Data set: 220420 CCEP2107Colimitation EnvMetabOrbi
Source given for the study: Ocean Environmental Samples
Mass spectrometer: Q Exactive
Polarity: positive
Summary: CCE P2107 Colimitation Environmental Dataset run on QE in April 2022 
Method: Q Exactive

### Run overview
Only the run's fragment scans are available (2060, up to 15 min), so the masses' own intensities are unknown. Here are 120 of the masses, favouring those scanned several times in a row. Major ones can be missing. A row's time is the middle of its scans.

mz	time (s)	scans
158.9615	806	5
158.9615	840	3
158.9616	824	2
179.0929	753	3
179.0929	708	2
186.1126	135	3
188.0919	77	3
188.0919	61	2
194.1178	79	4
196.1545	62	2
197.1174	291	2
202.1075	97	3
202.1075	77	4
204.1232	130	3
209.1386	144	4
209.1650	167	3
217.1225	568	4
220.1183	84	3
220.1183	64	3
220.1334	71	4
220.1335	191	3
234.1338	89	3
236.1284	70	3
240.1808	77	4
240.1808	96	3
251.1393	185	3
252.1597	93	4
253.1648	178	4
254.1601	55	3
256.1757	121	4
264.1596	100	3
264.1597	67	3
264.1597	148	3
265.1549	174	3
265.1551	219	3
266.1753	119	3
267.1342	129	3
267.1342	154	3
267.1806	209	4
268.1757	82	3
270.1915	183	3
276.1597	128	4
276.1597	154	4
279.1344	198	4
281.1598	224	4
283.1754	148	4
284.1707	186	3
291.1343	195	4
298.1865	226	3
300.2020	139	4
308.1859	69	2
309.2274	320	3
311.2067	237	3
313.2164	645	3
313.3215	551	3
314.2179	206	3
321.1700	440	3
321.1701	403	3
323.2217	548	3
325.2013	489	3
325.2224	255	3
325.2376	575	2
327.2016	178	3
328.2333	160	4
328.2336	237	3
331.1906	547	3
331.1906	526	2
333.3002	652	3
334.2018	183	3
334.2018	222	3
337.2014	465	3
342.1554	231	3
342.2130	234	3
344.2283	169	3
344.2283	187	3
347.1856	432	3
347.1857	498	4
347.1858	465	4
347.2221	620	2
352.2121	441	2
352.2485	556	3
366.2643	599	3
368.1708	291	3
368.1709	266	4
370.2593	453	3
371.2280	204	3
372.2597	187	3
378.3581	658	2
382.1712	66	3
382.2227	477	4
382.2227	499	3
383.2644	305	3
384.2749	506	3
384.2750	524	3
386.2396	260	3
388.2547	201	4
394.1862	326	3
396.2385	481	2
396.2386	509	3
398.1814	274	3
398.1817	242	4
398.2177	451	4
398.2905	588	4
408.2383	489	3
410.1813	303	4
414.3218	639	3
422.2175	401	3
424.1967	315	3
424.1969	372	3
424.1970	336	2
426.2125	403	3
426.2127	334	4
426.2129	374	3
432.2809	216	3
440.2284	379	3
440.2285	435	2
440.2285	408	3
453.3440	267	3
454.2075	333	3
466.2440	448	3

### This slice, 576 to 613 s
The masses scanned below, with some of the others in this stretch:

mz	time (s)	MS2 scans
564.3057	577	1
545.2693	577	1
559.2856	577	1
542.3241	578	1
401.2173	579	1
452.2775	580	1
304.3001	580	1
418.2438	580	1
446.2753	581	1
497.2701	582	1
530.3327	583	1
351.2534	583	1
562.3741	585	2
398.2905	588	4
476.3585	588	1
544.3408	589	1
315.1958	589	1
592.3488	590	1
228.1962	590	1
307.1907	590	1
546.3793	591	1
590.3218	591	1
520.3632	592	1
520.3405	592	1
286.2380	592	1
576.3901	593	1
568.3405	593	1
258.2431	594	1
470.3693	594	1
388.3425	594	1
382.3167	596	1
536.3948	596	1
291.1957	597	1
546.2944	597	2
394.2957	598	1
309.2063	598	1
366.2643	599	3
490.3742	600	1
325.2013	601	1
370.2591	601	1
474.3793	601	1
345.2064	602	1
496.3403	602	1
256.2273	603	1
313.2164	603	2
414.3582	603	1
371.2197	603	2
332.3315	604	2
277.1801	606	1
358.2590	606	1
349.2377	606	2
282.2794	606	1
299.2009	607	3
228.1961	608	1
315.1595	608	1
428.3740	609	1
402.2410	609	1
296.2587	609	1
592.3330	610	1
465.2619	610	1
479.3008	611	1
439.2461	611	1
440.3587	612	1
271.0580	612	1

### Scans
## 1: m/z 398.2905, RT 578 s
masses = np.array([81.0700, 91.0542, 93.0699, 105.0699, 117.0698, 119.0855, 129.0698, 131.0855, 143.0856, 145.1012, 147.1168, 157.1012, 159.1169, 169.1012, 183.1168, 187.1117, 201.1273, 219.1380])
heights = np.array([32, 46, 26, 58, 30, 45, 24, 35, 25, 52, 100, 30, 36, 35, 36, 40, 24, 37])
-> Composition C22H40NO5+; not identified further. Estimated probability 1.00.
Annotated peaks:
- 201.1273 C14H17O+
- 187.1117 C13H15O+
- 183.1168 C14H15+
- 169.1012 C13H13+
- 159.1169 C12H15+
- 157.1012 C12H13+
- 147.1168 C11H15+
- 145.1012 C11H13+
- 143.0856 C11H11+
- 131.0855 C10H11+
- 129.0698 C10H9+
- 119.0855 C9H11+
- 117.0698 C9H9+
- 105.0699 C8H9+
- 93.0699 C7H9+
- 91.0542 C7H7+
- 81.0700 C6H9+

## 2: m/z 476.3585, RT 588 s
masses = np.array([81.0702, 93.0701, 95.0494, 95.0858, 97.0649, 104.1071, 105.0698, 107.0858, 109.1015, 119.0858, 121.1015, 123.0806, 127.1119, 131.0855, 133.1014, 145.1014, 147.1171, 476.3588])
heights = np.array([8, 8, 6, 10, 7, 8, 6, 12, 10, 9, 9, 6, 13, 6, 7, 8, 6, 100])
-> Tentative composition C25H50NO7+. This scan alone may not settle the call. Estimated probability 0.69.
Annotated peaks:
- 476.3588 C25H50NO7+ (precursor)
- 147.1171 C11H15+
- 145.1014 C11H13+
- 133.1014 C10H13+
- 131.0855 C10H11+
- 127.1119 C8H15O+
- 123.0806 C8H11O+
- 121.1015 C9H13+
- 119.0858 C9H11+
- 109.1015 C8H13+
- 107.0858 C8H11+
- 105.0698 C8H9+
- 104.1071 C5H14NO+
- 97.0649 C6H9O+
- 95.0858 C7H11+
- 95.0494 C6H7O+
- 93.0701 C7H9+
- 81.0702 C6H9+
Structure candidates for C25H49NO7 [M+H]+, most likely first:
- CCCCCCCCCCCCCCC(=O)OCC(O)COC(OCC[N+](C)(C)C)C(=O)[O-], p=17%
- something else, p=83%

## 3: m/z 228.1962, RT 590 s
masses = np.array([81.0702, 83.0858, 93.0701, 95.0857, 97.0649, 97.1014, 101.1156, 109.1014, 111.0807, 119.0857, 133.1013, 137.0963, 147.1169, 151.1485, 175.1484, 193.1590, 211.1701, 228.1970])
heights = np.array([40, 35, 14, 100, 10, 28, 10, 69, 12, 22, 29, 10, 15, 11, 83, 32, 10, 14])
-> Composition C13H26NO2+; not identified further. Estimated probability 1.00.
Annotated peaks:
- 228.1970 C13H26NO2+ (precursor)
- 211.1701 C13H23O2+ (NH3 lost)
- 193.1590 C13H21O+ (H2O + NH3 lost)
- 175.1484 C13H19+ (2 H2O + NH3 lost)
- 151.1485 C11H19+ (C2H7NO2 lost)
- 147.1169 C11H15+
- 133.1013 C10H13+
- 119.0857 C9H11+
- 111.0807 C7H11O+ (C6H15NO lost)
- 109.1014 C8H13+ (C5H13NO2 lost)
- 97.1014 C7H13+ (C6H13NO2 lost)
- 97.0649 C6H9O+ (C7H17NO lost)
- 95.0857 C7H11+ (C6H15NO2 lost)
- 93.0701 C7H9+
- 83.0858 C6H11+ (C7H15NO2 lost)
- 81.0702 C6H9+ (C7H17NO2 lost)

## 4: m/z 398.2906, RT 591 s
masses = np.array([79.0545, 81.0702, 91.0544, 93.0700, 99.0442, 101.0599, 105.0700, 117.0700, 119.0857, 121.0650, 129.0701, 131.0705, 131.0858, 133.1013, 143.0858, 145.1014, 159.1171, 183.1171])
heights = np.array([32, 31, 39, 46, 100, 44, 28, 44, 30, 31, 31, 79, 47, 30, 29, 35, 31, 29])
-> Composition C22H40NO5+; not identified further. Estimated probability 1.00.
Annotated peaks:
- 183.1171 C14H15+
- 159.1171 C12H15+
- 145.1014 C11H13+
- 143.0858 C11H11+
- 133.1013 C10H13+
- 131.0858 C10H11+
- 131.0705 C6H11O3+
- 129.0701 C10H9+
- 121.0650 C8H9O+
- 119.0857 C9H11+
- 117.0700 C9H9+
- 105.0700 C8H9+
- 101.0599 C5H9O2+
- 99.0442 C5H7O2+
- 93.0700 C7H9+
- 91.0544 C7H7+
- 81.0702 C6H9+
- 79.0545 C6H7+

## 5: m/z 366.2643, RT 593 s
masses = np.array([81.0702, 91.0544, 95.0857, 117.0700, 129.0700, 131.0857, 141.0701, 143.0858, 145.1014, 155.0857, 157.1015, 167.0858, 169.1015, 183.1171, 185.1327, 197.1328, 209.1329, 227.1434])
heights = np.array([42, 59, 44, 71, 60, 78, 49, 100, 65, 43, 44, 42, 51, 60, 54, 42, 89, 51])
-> C21H36NO4+; most likely C21H32O4 as [M+NH4]+. No structure assigned. Estimated probability 0.96.
Annotated peaks:
- 197.1328 C15H17+
- 185.1327 C14H17+
- 183.1171 C14H15+
- 169.1015 C13H13+
- 167.0858 C13H11+
- 157.1015 C12H13+
- 155.0857 C12H11+
- 145.1014 C11H13+
- 143.0858 C11H11+
- 141.0701 C11H9+
- 131.0857 C10H11+
- 129.0700 C10H9+
- 117.0700 C9H9+
- 95.0857 C7H11+
- 91.0544 C7H7+
- 81.0702 C6H9+

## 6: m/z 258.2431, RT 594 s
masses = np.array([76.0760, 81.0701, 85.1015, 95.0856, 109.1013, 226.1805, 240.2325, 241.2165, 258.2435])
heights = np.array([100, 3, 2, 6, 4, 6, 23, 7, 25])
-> Lauric isopropanolamide, C15H31NO2, [M+H]+, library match (level 2). SMILES C(CCCCCCCCC)CC(=O)NCC(C)O The spectrum does not place double bonds or branches.
Annotated peaks:
- 258.2435 C15H32NO2+ (precursor)
- 241.2165 C15H29O2+ (NH3 lost)
- 240.2325 C15H30NO+ (H2O lost)
- 109.1013 C8H13+
- 95.0856 C7H11+
- 85.1015 C6H13+ (C9H19NO2 lost)
- 81.0701 C6H9+
- 76.0760 C3H10NO+ (C12H22O lost)

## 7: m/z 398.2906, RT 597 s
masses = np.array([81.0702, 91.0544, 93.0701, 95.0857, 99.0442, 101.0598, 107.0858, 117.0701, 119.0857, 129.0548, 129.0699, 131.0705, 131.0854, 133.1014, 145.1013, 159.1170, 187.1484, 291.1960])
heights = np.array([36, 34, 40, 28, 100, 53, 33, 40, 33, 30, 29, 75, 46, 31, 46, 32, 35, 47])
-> C22H40NO5+; most likely C22H36O5 as [M+NH4]+. No structure assigned. Estimated probability 0.97.
Annotated peaks:
- 187.1484 C14H19+
- 159.1170 C12H15+
- 145.1013 C11H13+
- 133.1014 C10H13+
- 131.0854 C10H11+
- 131.0705 C6H11O3+
- 129.0699 C10H9+
- 129.0548 C6H9O3+
- 119.0857 C9H11+
- 117.0701 C9H9+
- 107.0858 C8H11+
- 101.0598 C5H9O2+
- 99.0442 C5H7O2+
- 95.0857 C7H11+
- 93.0701 C7H9+
- 91.0544 C7H7+
- 81.0702 C6H9+

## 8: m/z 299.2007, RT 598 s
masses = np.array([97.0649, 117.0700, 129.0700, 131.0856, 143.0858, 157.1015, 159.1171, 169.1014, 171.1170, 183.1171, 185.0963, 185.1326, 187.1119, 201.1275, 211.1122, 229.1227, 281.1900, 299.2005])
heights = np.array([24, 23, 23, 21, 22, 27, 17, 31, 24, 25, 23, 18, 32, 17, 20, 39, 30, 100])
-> Composition C20H27O2+; not identified further. Estimated probability 1.00.
Annotated peaks:
- 299.2005 C20H27O2+ (precursor)
- 281.1900 C20H25O+ (H2O lost)
- 229.1227 C15H17O2+ (C5H10 lost)
- 211.1122 C15H15O+ (C5H12O lost)
- 201.1275 C14H17O+ (C6H10O lost)
- 187.1119 C13H15O+ (C7H12O lost)
- 185.1326 C14H17+ (C6H10O2 lost)
- 185.0963 C13H13O+ (C7H14O lost)
- 183.1171 C14H15+ (C6H12O2 lost)
- 171.1170 C13H15+ (C7H12O2 lost)
- 169.1014 C13H13+ (C7H14O2 lost)
- 159.1171 C12H15+ (C8H12O2 lost)
- 157.1015 C12H13+ (C8H14O2 lost)
- 143.0858 C11H11+ (C9H16O2 lost)
- 131.0856 C10H11+ (C10H16O2 lost)
- 129.0700 C10H9+ (C10H18O2 lost)
- 117.0700 C9H9+ (C11H18O2 lost)
- 97.0649 C6H9O+

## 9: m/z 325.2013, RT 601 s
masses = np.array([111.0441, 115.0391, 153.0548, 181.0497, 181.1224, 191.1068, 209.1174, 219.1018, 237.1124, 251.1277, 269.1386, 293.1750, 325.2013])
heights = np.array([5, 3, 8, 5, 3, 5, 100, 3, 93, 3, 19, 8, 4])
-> Tentative composition C18H29O5+. Estimated probability 0.84.
Annotated peaks:
- 325.2013 C18H29O5+ (precursor)
- 293.1750 C17H25O4+ (CH4O lost)
- 269.1386 C14H21O5+ (C4H8 lost)
- 237.1124 C13H17O4+ (C5H12O lost)
- 209.1174 C12H17O3+ (C6H12O2 lost)
- 191.1068 C12H15O2+ (C6H14O3 lost)
- 181.0497 C9H9O4+ (C9H20O lost)
- 153.0548 C8H9O3+ (C10H20O2 lost)
- 111.0441 C6H7O2+

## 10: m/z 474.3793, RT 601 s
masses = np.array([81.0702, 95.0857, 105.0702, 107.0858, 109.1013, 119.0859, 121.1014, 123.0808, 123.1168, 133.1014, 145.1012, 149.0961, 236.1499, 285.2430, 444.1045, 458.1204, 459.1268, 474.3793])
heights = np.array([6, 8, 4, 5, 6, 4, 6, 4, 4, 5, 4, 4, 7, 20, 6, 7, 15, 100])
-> lyso-DGTS or lyso-DGTA betaine lipid; LDGTS 16:0; C26H51NO6; [M+H]+.
Annotated peaks:
- 474.3793 C26H52NO6+ (precursor)
- 285.2430 C17H33O3+ (C9H19NO3 lost)
- 236.1499 C10H22NO5+
- 149.0961 C10H13O+
- 145.1012 C11H13+
- 133.1014 C10H13+
- 123.1168 C9H15+
- 123.0808 C8H11O+
- 121.1014 C9H13+
- 119.0859 C9H11+
- 109.1013 C8H13+
- 107.0858 C8H11+
- 105.0702 C8H9+
- 95.0857 C7H11+
- 81.0702 C6H9+

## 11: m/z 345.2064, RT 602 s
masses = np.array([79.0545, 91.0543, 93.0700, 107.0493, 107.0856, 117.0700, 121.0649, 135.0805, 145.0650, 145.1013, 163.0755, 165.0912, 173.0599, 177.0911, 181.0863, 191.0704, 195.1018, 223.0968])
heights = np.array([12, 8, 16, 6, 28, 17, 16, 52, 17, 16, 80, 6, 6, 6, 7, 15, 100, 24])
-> Composition C21H29O4+; not identified further. Estimated probability 1.00.
Annotated peaks:
- 223.0968 C12H15O4+ (C9H14 lost)
- 195.1018 C11H15O3+ (C10H14O lost)
- 191.0704 C11H11O3+ (C10H18O lost)
- 181.0863 C10H13O3+ (C11H16O lost)
- 177.0911 C11H13O2+ (C10H16O2 lost)
- 173.0599 C11H9O2+ (C10H20O2 lost)
- 165.0912 C10H13O2+ (C11H16O2 lost)
- 163.0755 C10H11O2+ (C11H18O2 lost)
- 145.1013 C11H13+
- 145.0650 C10H9O+
- 135.0805 C9H11O+
- 121.0649 C8H9O+
- 117.0700 C9H9+
- 107.0856 C8H11+
- 107.0493 C7H7O+
- 93.0700 C7H9+
- 91.0543 C7H7+
- 79.0545 C6H7+

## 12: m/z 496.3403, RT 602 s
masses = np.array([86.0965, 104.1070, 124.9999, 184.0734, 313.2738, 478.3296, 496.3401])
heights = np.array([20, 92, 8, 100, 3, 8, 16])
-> Lipid: LPC 16:0 (C24H50NO7P, [M+H]+). Branching and the place of the chain on the backbone are not determined.
Annotated peaks:
- 496.3401 C24H51NO7P+ (precursor)
- 478.3296 C24H49NO6P+ (H2O lost)
- 184.0734 C5H15NO4P+
- 124.9999 C2H6O4P+
- 104.1070 C5H14NO+
- 86.0965 C5H12N+

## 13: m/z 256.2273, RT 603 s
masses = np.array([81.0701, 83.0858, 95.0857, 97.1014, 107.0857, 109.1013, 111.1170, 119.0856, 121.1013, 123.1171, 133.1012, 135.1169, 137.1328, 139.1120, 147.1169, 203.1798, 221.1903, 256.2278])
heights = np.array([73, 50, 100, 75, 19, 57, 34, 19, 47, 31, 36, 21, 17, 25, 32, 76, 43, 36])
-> Composition C15H30NO2+; not identified further. Estimated probability 0.99.
Annotated peaks:
- 256.2278 C15H30NO2+ (precursor)
- 221.1903 C15H25O+ (H2O + NH3 lost)
- 203.1798 C15H23+ (2 H2O + NH3 lost)
- 139.1120 C9H15O+ (C6H15NO lost)
- 137.1328 C10H17+ (C5H13NO2 lost)
- 135.1169 C10H15+
- 133.1012 C10H13+
- 123.1171 C9H15+ (C6H15NO2 lost)
- 121.1013 C9H13+
- 119.0856 C9H11+
- 111.1170 C8H15+ (C7H15NO2 lost)
- 109.1013 C8H13+ (C7H17NO2 lost)
- 107.0857 C8H11+
- 97.1014 C7H13+ (C8H17NO2 lost)
- 95.0857 C7H11+ (C8H19NO2 lost)
- 83.0858 C6H11+ (C9H19NO2 lost)
- 81.0701 C6H9+ (C9H21NO2 lost)

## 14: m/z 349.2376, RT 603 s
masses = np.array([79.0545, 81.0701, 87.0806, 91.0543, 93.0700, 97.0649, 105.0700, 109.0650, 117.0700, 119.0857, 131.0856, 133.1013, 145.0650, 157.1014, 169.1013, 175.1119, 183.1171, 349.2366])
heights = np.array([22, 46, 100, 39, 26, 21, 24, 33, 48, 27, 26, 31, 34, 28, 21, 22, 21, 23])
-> C21H33O4+; most likely C21H32O4 as [M+H]+. No structure assigned. Estimated probability 0.88.
Annotated peaks:
- 349.2366 C21H33O4+ (precursor)
- 183.1171 C14H15+
- 175.1119 C12H15O+ (C9H18O3 lost)
- 169.1013 C13H13+
- 157.1014 C12H13+ (C9H20O4 lost)
- 145.0650 C10H9O+
- 133.1013 C10H13+
- 131.0856 C10H11+
- 119.0857 C9H11+
- 117.0700 C9H9+
- 109.0650 C7H9O+
- 105.0700 C8H9+
- 97.0649 C6H9O+
- 93.0700 C7H9+
- 91.0543 C7H7+
- 87.0806 C5H11O+
- 81.0701 C6H9+
- 79.0545 C6H7+

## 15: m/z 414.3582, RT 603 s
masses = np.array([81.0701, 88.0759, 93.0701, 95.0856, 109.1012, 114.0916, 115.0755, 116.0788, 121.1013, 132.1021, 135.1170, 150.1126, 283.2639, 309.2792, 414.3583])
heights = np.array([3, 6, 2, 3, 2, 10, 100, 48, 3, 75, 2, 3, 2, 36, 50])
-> Composition C24H48NO4+; not identified further. Estimated probability 0.91.
Annotated peaks:
- 414.3583 C24H48NO4+ (precursor)
- 309.2792 C20H37O2+ (C4H11NO2 lost)
- 132.1021 C6H14NO2+
- 115.0755 C6H11O2+
- 114.0916 C6H12NO+
- 88.0759 C4H10NO+

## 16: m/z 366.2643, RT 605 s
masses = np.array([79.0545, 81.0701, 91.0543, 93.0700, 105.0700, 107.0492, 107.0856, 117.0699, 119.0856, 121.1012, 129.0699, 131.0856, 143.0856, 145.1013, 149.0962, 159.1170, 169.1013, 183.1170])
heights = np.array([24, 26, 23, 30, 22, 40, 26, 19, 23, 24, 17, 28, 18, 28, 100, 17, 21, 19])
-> Level 3: related to the [M+NH4]+ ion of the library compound, CC1CCC2(C)C(CC(O)C(O)C23CO3)C1(C)CCc1ccoc1, with +CH2 (+14.0157 Da). Ion C21H36NO4+, neutral C21H32O4. The scaffold is a hypothesis.
Annotated peaks:
- 183.1170 C14H15+
- 169.1013 C13H13+
- 159.1170 C12H15+
- 149.0962 C10H13O+
- 145.1013 C11H13+
- 143.0856 C11H11+
- 131.0856 C10H11+
- 129.0699 C10H9+
- 121.1012 C9H13+
- 119.0856 C9H11+
- 117.0699 C9H9+
- 107.0856 C8H11+
- 107.0492 C7H7O+
- 105.0700 C8H9+
- 93.0700 C7H9+
- 91.0543 C7H7+
- 79.0545 C6H7+

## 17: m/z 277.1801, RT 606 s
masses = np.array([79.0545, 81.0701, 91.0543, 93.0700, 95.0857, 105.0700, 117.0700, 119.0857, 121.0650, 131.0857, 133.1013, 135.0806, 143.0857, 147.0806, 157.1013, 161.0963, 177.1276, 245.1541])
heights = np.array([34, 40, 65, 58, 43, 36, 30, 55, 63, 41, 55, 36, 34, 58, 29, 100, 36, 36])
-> Composition C17H25O3+; not identified further. Possibly formed in the source. Estimated probability 1.00.
Annotated peaks:
- 245.1541 C16H21O2+ (CH4O lost)
- 177.1276 C12H17O+ (C5H8O2 lost)
- 161.0963 C11H13O+ (C6H12O2 lost)
- 157.1013 C12H13+ (C5H12O3 lost)
- 147.0806 C10H11O+ (C7H14O2 lost)
- 143.0857 C11H11+ (C6H14O3 lost)
- 135.0806 C9H11O+ (C8H14O2 lost)
- 133.1013 C10H13+ (C7H12O3 lost)
- 131.0857 C10H11+ (C7H14O3 lost)
- 121.0650 C8H9O+ (C9H16O2 lost)
- 119.0857 C9H11+ (C8H14O3 lost)
- 117.0700 C9H9+ (C8H16O3 lost)
- 105.0700 C8H9+ (C9H16O3 lost)
- 95.0857 C7H11+ (C10H14O3 lost)
- 93.0700 C7H9+ (C10H16O3 lost)
- 91.0543 C7H7+ (C10H18O3 lost)
- 81.0701 C6H9+ (C11H16O3 lost)
- 79.0545 C6H7+ (C11H18O3 lost)

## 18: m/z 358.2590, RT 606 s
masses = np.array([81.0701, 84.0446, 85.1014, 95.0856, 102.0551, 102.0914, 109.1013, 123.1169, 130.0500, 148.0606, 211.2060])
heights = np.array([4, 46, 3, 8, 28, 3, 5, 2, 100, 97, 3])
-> [M+H]+ of C19H35NO5; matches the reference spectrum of CCCCCCCCCCCCCC(=O)NC(CCC(=O)O)C(=O)O. Chain isomers are possible.
Annotated peaks:
- 211.2060 C14H27O+ (C5H9NO4 lost)
- 148.0606 C5H10NO4+
- 130.0500 C5H8NO3+
- 123.1169 C9H15+
- 109.1013 C8H13+
- 102.0551 C4H8NO2+
- 95.0856 C7H11+
- 85.1014 C6H13+
- 84.0446 C4H6NO+
- 81.0701 C6H9+

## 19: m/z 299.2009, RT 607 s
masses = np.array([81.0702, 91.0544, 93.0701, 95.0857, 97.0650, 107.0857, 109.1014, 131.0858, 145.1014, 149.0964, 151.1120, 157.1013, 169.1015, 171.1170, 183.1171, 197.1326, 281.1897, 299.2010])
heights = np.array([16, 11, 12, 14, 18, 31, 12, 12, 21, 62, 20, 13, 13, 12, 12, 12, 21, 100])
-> Composition C20H27O2+; not identified further. Estimated probability 1.00.
Annotated peaks:
- 299.2010 C20H27O2+ (precursor)
- 281.1897 C20H25O+ (H2O lost)
- 197.1326 C15H17+ (C5H10O2 lost)
- 183.1171 C14H15+ (C6H12O2 lost)
- 171.1170 C13H15+ (C7H12O2 lost)
- 169.1015 C13H13+ (C7H14O2 lost)
- 157.1013 C12H13+ (C8H14O2 lost)
- 151.1120 C10H15O+ (C10H12O lost)
- 149.0964 C10H13O+ (C10H14O lost)
- 145.1014 C11H13+ (C9H14O2 lost)
- 131.0858 C10H11+ (C10H16O2 lost)
- 109.1014 C8H13+ (C12H14O2 lost)
- 107.0857 C8H11+ (C12H16O2 lost)
- 97.0650 C6H9O+
- 95.0857 C7H11+
- 93.0701 C7H9+
- 91.0544 C7H7+
- 81.0702 C6H9+

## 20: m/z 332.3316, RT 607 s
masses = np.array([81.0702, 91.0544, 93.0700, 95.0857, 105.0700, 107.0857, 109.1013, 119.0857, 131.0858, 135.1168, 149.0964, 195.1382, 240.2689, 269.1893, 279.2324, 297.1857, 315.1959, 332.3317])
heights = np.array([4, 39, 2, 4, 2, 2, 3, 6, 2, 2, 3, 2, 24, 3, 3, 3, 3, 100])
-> Composition C23H42N+; not identified further. Estimated probability 0.98.
Annotated peaks:
- 332.3317 C23H42N+ (precursor)
- 240.2689 C16H34N+ (C7H8 lost)
- 135.1168 C10H15+ (C13H27N lost)
- 131.0858 C10H11+
- 119.0857 C9H11+
- 109.1013 C8H13+
- 107.0857 C8H11+
- 105.0700 C8H9+
- 95.0857 C7H11+
- 93.0700 C7H9+
- 91.0544 C7H7+
- 81.0702 C6H9+

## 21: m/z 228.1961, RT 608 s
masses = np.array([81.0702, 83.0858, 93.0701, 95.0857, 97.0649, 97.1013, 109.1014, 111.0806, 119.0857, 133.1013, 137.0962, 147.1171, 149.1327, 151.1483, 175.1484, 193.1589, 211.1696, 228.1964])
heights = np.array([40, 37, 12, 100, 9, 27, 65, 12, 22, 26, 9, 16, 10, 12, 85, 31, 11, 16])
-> Composition C13H26NO2+; not identified further. Estimated probability 1.00.
Annotated peaks:
- 228.1964 C13H26NO2+ (precursor)
- 211.1696 C13H23O2+ (NH3 lost)
- 193.1589 C13H21O+ (H2O + NH3 lost)
- 175.1484 C13H19+ (2 H2O + NH3 lost)
- 151.1483 C11H19+ (C2H7NO2 lost)
- 149.1327 C11H17+
- 147.1171 C11H15+
- 133.1013 C10H13+
- 119.0857 C9H11+
- 111.0806 C7H11O+ (C6H15NO lost)
- 109.1014 C8H13+ (C5H13NO2 lost)
- 97.1013 C7H13+ (C6H13NO2 lost)
- 97.0649 C6H9O+ (C7H17NO lost)
- 95.0857 C7H11+ (C6H15NO2 lost)
- 93.0701 C7H9+
- 83.0858 C6H11+ (C7H15NO2 lost)
- 81.0702 C6H9+ (C7H17NO2 lost)

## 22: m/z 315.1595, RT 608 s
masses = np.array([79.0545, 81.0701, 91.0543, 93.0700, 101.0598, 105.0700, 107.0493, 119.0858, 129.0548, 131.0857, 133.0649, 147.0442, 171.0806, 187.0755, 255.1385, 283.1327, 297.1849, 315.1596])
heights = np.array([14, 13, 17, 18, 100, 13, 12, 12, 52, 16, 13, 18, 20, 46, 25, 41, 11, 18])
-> Composition C19H23O4+; not identified further. Estimated probability 0.98.
Annotated peaks:
- 315.1596 C19H23O4+ (precursor)
- 283.1327 C18H19O3+ (CH4O lost)
- 255.1385 C17H19O2+ (C2H4O2 lost)
- 187.0755 C12H11O2+ (C7H12O2 lost)
- 171.0806 C12H11O+ (C7H12O3 lost)
- 147.0442 C9H7O2+ (C10H16O2 lost)
- 133.0649 C9H9O+ (C10H14O3 lost)
- 131.0857 C10H11+ (C9H12O4 lost)
- 129.0548 C6H9O3+ (C13H14O lost)
- 119.0858 C9H11+ (C10H12O4 lost)
- 107.0493 C7H7O+
- 105.0700 C8H9+
- 101.0598 C5H9O2+
- 93.0700 C7H9+
- 91.0543 C7H7+
- 81.0701 C6H9+
- 79.0545 C6H7+

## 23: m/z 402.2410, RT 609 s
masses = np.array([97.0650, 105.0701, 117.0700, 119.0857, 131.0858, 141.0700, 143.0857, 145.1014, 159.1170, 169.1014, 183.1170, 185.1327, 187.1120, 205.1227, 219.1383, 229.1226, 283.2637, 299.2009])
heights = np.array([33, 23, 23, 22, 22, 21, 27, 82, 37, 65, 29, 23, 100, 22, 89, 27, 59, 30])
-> Tentative composition C21H37ClNO4+. Estimated probability 0.66.
Annotated peaks:
- 283.2637 C18H35O2+ (C3H2ClNO2 lost)
- 219.1383 C14H19O2+
- 205.1227 C13H17O2+
- 187.1120 C13H15O+
- 185.1327 C14H17+
- 183.1170 C14H15+
- 169.1014 C13H13+
- 159.1170 C12H15+
- 145.1014 C11H13+
- 143.0857 C11H11+
- 141.0700 C11H9+
- 131.0858 C10H11+
- 119.0857 C9H11+
- 117.0700 C9H9+
- 105.0701 C8H9+
- 97.0650 C6H9O+

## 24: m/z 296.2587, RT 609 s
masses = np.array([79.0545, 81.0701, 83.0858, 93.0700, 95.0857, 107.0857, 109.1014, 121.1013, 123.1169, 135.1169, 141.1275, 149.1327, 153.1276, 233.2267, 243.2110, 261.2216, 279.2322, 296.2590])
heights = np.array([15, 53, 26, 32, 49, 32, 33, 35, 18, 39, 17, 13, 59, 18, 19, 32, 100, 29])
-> Composition C18H34NO2+; not identified further. Estimated probability 1.00.
Annotated peaks:
- 296.2590 C18H34NO2+ (precursor)
- 279.2322 C18H31O2+ (NH3 lost)
- 261.2216 C18H29O+ (H2O + NH3 lost)
- 243.2110 C18H27+ (2 H2O + NH3 lost)
- 233.2267 C17H29+ (CH5NO2 lost)
- 153.1276 C10H17O+ (C8H17NO lost)
- 149.1327 C11H17+ (C7H17NO2 lost)
- 141.1275 C9H17O+ (C9H17NO lost)
- 135.1169 C10H15+ (C8H19NO2 lost)
- 123.1169 C9H15+ (C9H19NO2 lost)
- 121.1013 C9H13+ (C9H21NO2 lost)
- 109.1014 C8H13+ (C10H21NO2 lost)
- 107.0857 C8H11+ (C10H23NO2 lost)
- 95.0857 C7H11+
- 93.0700 C7H9+
- 83.0858 C6H11+
- 81.0701 C6H9+
- 79.0545 C6H7+

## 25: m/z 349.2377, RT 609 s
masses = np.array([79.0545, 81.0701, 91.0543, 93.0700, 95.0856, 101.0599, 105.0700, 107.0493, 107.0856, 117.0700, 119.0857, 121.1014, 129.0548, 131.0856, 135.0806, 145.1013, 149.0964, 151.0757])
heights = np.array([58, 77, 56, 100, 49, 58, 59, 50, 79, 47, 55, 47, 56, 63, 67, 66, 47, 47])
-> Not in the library, but it fragments like Norethandrolone (CCC1(O)CCC2C3CCC4=CC(=O)CCC4C3CCC21C) offset by +46.0055 = +CH2O2. Likely C21H32O4, observed as [M+H]+. The formula is firmer than the structure.
Annotated peaks:
- 151.0757 C9H11O2+ (C12H22O2 lost)
- 149.0964 C10H13O+
- 145.1013 C11H13+
- 135.0806 C9H11O+
- 131.0856 C10H11+
- 129.0548 C6H9O3+
- 121.1014 C9H13+
- 119.0857 C9H11+
- 117.0700 C9H9+
- 107.0856 C8H11+
- 107.0493 C7H7O+
- 105.0700 C8H9+
- 101.0599 C5H9O2+
- 95.0856 C7H11+
- 93.0700 C7H9+
- 91.0543 C7H7+
- 81.0701 C6H9+
- 79.0545 C6H7+

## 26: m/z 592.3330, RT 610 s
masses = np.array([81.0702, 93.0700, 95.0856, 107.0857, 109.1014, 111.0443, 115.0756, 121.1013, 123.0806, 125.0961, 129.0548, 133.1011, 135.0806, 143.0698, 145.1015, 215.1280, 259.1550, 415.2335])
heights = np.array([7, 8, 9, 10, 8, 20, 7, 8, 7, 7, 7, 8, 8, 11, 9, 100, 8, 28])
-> C28H50NO12+; most likely C28H46O12 as [M+NH4]+. No structure assigned. Estimated probability 0.94.
Annotated peaks:
- 415.2335 C21H35O8+ (C7H15NO4 lost)
- 259.1550 C13H23O5+
- 215.1280 C11H19O4+
- 145.1015 C11H13+
- 143.0698 C7H11O3+
- 135.0806 C9H11O+
- 133.1011 C10H13+
- 129.0548 C6H9O3+
- 125.0961 C8H13O+
- 123.0806 C8H11O+
- 121.1013 C9H13+
- 115.0756 C6H11O2+
- 111.0443 C6H7O2+
- 109.1014 C8H13+
- 107.0857 C8H11+
- 95.0856 C7H11+
- 93.0700 C7H9+
- 81.0702 C6H9+

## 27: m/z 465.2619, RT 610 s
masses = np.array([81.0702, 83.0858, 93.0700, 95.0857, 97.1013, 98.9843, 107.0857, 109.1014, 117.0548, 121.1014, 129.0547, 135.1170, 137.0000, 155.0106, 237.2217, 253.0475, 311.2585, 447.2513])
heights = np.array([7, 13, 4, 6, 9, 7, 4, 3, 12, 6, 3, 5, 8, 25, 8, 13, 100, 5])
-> Tentative composition C22H42O8P+. Estimated probability 0.81.
Annotated peaks:
- 447.2513 C22H40O7P+ (H2O lost)
- 311.2585 C19H35O3+ (C3H7O5P lost)
- 253.0475 C8H14O7P+
- 237.2217 C16H29O+
- 155.0106 C3H8O5P+
- 137.0000 C3H6O4P+
- 135.1170 C10H15+
- 121.1014 C9H13+
- 117.0548 C5H9O3+
- 98.9843 H4O4P+
- 97.1013 C7H13+
- 95.0857 C7H11+
- 93.0700 C7H9+
- 83.0858 C6H11+
- 81.0702 C6H9+

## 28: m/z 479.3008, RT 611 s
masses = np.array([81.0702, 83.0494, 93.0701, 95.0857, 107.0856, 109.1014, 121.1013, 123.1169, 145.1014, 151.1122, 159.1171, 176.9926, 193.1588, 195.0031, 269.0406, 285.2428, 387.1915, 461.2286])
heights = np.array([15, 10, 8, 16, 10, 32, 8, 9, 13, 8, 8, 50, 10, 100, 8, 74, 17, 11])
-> Composition C27H43O7+; not identified further.

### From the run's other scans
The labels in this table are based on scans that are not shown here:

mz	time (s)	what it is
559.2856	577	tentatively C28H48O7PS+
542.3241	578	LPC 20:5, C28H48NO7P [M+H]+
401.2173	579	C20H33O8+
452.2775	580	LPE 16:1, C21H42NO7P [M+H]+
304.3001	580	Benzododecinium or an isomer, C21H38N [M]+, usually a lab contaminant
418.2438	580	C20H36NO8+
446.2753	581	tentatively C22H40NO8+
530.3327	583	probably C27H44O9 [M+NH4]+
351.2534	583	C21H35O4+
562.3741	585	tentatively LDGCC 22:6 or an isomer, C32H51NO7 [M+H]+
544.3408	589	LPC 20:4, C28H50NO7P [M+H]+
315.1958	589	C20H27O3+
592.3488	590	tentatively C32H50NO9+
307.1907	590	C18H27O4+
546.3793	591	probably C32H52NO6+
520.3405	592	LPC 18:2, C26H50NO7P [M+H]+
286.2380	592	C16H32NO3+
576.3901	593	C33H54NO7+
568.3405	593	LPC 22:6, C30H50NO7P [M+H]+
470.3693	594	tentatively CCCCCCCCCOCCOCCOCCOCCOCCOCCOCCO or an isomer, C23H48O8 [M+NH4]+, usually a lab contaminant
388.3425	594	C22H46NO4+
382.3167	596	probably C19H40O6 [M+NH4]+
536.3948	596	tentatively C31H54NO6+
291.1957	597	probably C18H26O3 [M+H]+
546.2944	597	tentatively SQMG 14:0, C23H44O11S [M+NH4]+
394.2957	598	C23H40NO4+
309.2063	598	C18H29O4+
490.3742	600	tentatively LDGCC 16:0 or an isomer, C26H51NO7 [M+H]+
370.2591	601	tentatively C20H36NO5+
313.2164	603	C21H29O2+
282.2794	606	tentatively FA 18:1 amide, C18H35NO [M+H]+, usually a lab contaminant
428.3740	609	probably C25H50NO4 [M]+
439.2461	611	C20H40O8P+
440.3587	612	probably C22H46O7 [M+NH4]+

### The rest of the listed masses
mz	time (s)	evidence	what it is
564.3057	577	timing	probably [M+Na]+ of the molecule that gives 542.3241 (LPC 20:5)
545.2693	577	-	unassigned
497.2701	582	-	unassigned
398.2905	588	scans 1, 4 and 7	probably C22H36O5 [M+NH4]+
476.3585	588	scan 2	tentatively C25H50NO7+
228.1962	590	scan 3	C13H26NO2+
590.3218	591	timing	probably [M+Na]+ of the molecule that gives 568.3405 (LPC 22:6)
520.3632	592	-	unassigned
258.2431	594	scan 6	putatively Lauric isopropanolamide or an isomer, C15H31NO2 [M+H]+
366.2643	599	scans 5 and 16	probably C21H32O4 [M+NH4]+
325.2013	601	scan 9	tentatively C18H29O5+
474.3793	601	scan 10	LDGTS 16:0, C26H51NO6 [M+H]+
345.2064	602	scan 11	C21H29O4+
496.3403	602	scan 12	LPC 16:0, C24H50NO7P [M+H]+
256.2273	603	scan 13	C15H30NO2+
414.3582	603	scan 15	C24H48NO4+
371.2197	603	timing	probably [M+Na]+ of the molecule that gives 349.2377 (C21H32O4)
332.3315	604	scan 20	C23H42N+
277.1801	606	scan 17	C17H25O3+
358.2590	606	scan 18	putatively CCCCCCCCCCCCCC(=O)NC(CCC(=O)O)C(=O)O or an isomer, C19H35NO5 [M+H]+
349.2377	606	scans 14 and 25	probably C21H32O4 [M+H]+
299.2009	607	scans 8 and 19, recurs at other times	C20H27O2+ (perhaps background, or a peak's tail)
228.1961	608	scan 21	C13H26NO2+
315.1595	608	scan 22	C19H23O4+
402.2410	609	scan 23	tentatively C21H37ClNO4+
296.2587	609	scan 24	C18H34NO2+
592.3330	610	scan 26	probably C28H46O12 [M+NH4]+
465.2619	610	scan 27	tentatively C22H42O8P+
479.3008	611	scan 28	probably C27H43O7+
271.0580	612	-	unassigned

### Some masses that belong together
- At 578 s, 2 masses probably come from one molecule, LPC 20:5 (C28H48NO7P): 542.3241 [M+H]+ and 564.3057 [M+Na]+.
- At 593 s, 2 masses probably come from one molecule, LPC 22:6 (C30H50NO7P): 568.3405 [M+H]+ and 590.3218 [M+Na]+.
- At 606 s, 2 masses probably come from one molecule, C21H32O4: 349.2377 [M+H]+ and 371.2197 [M+Na]+.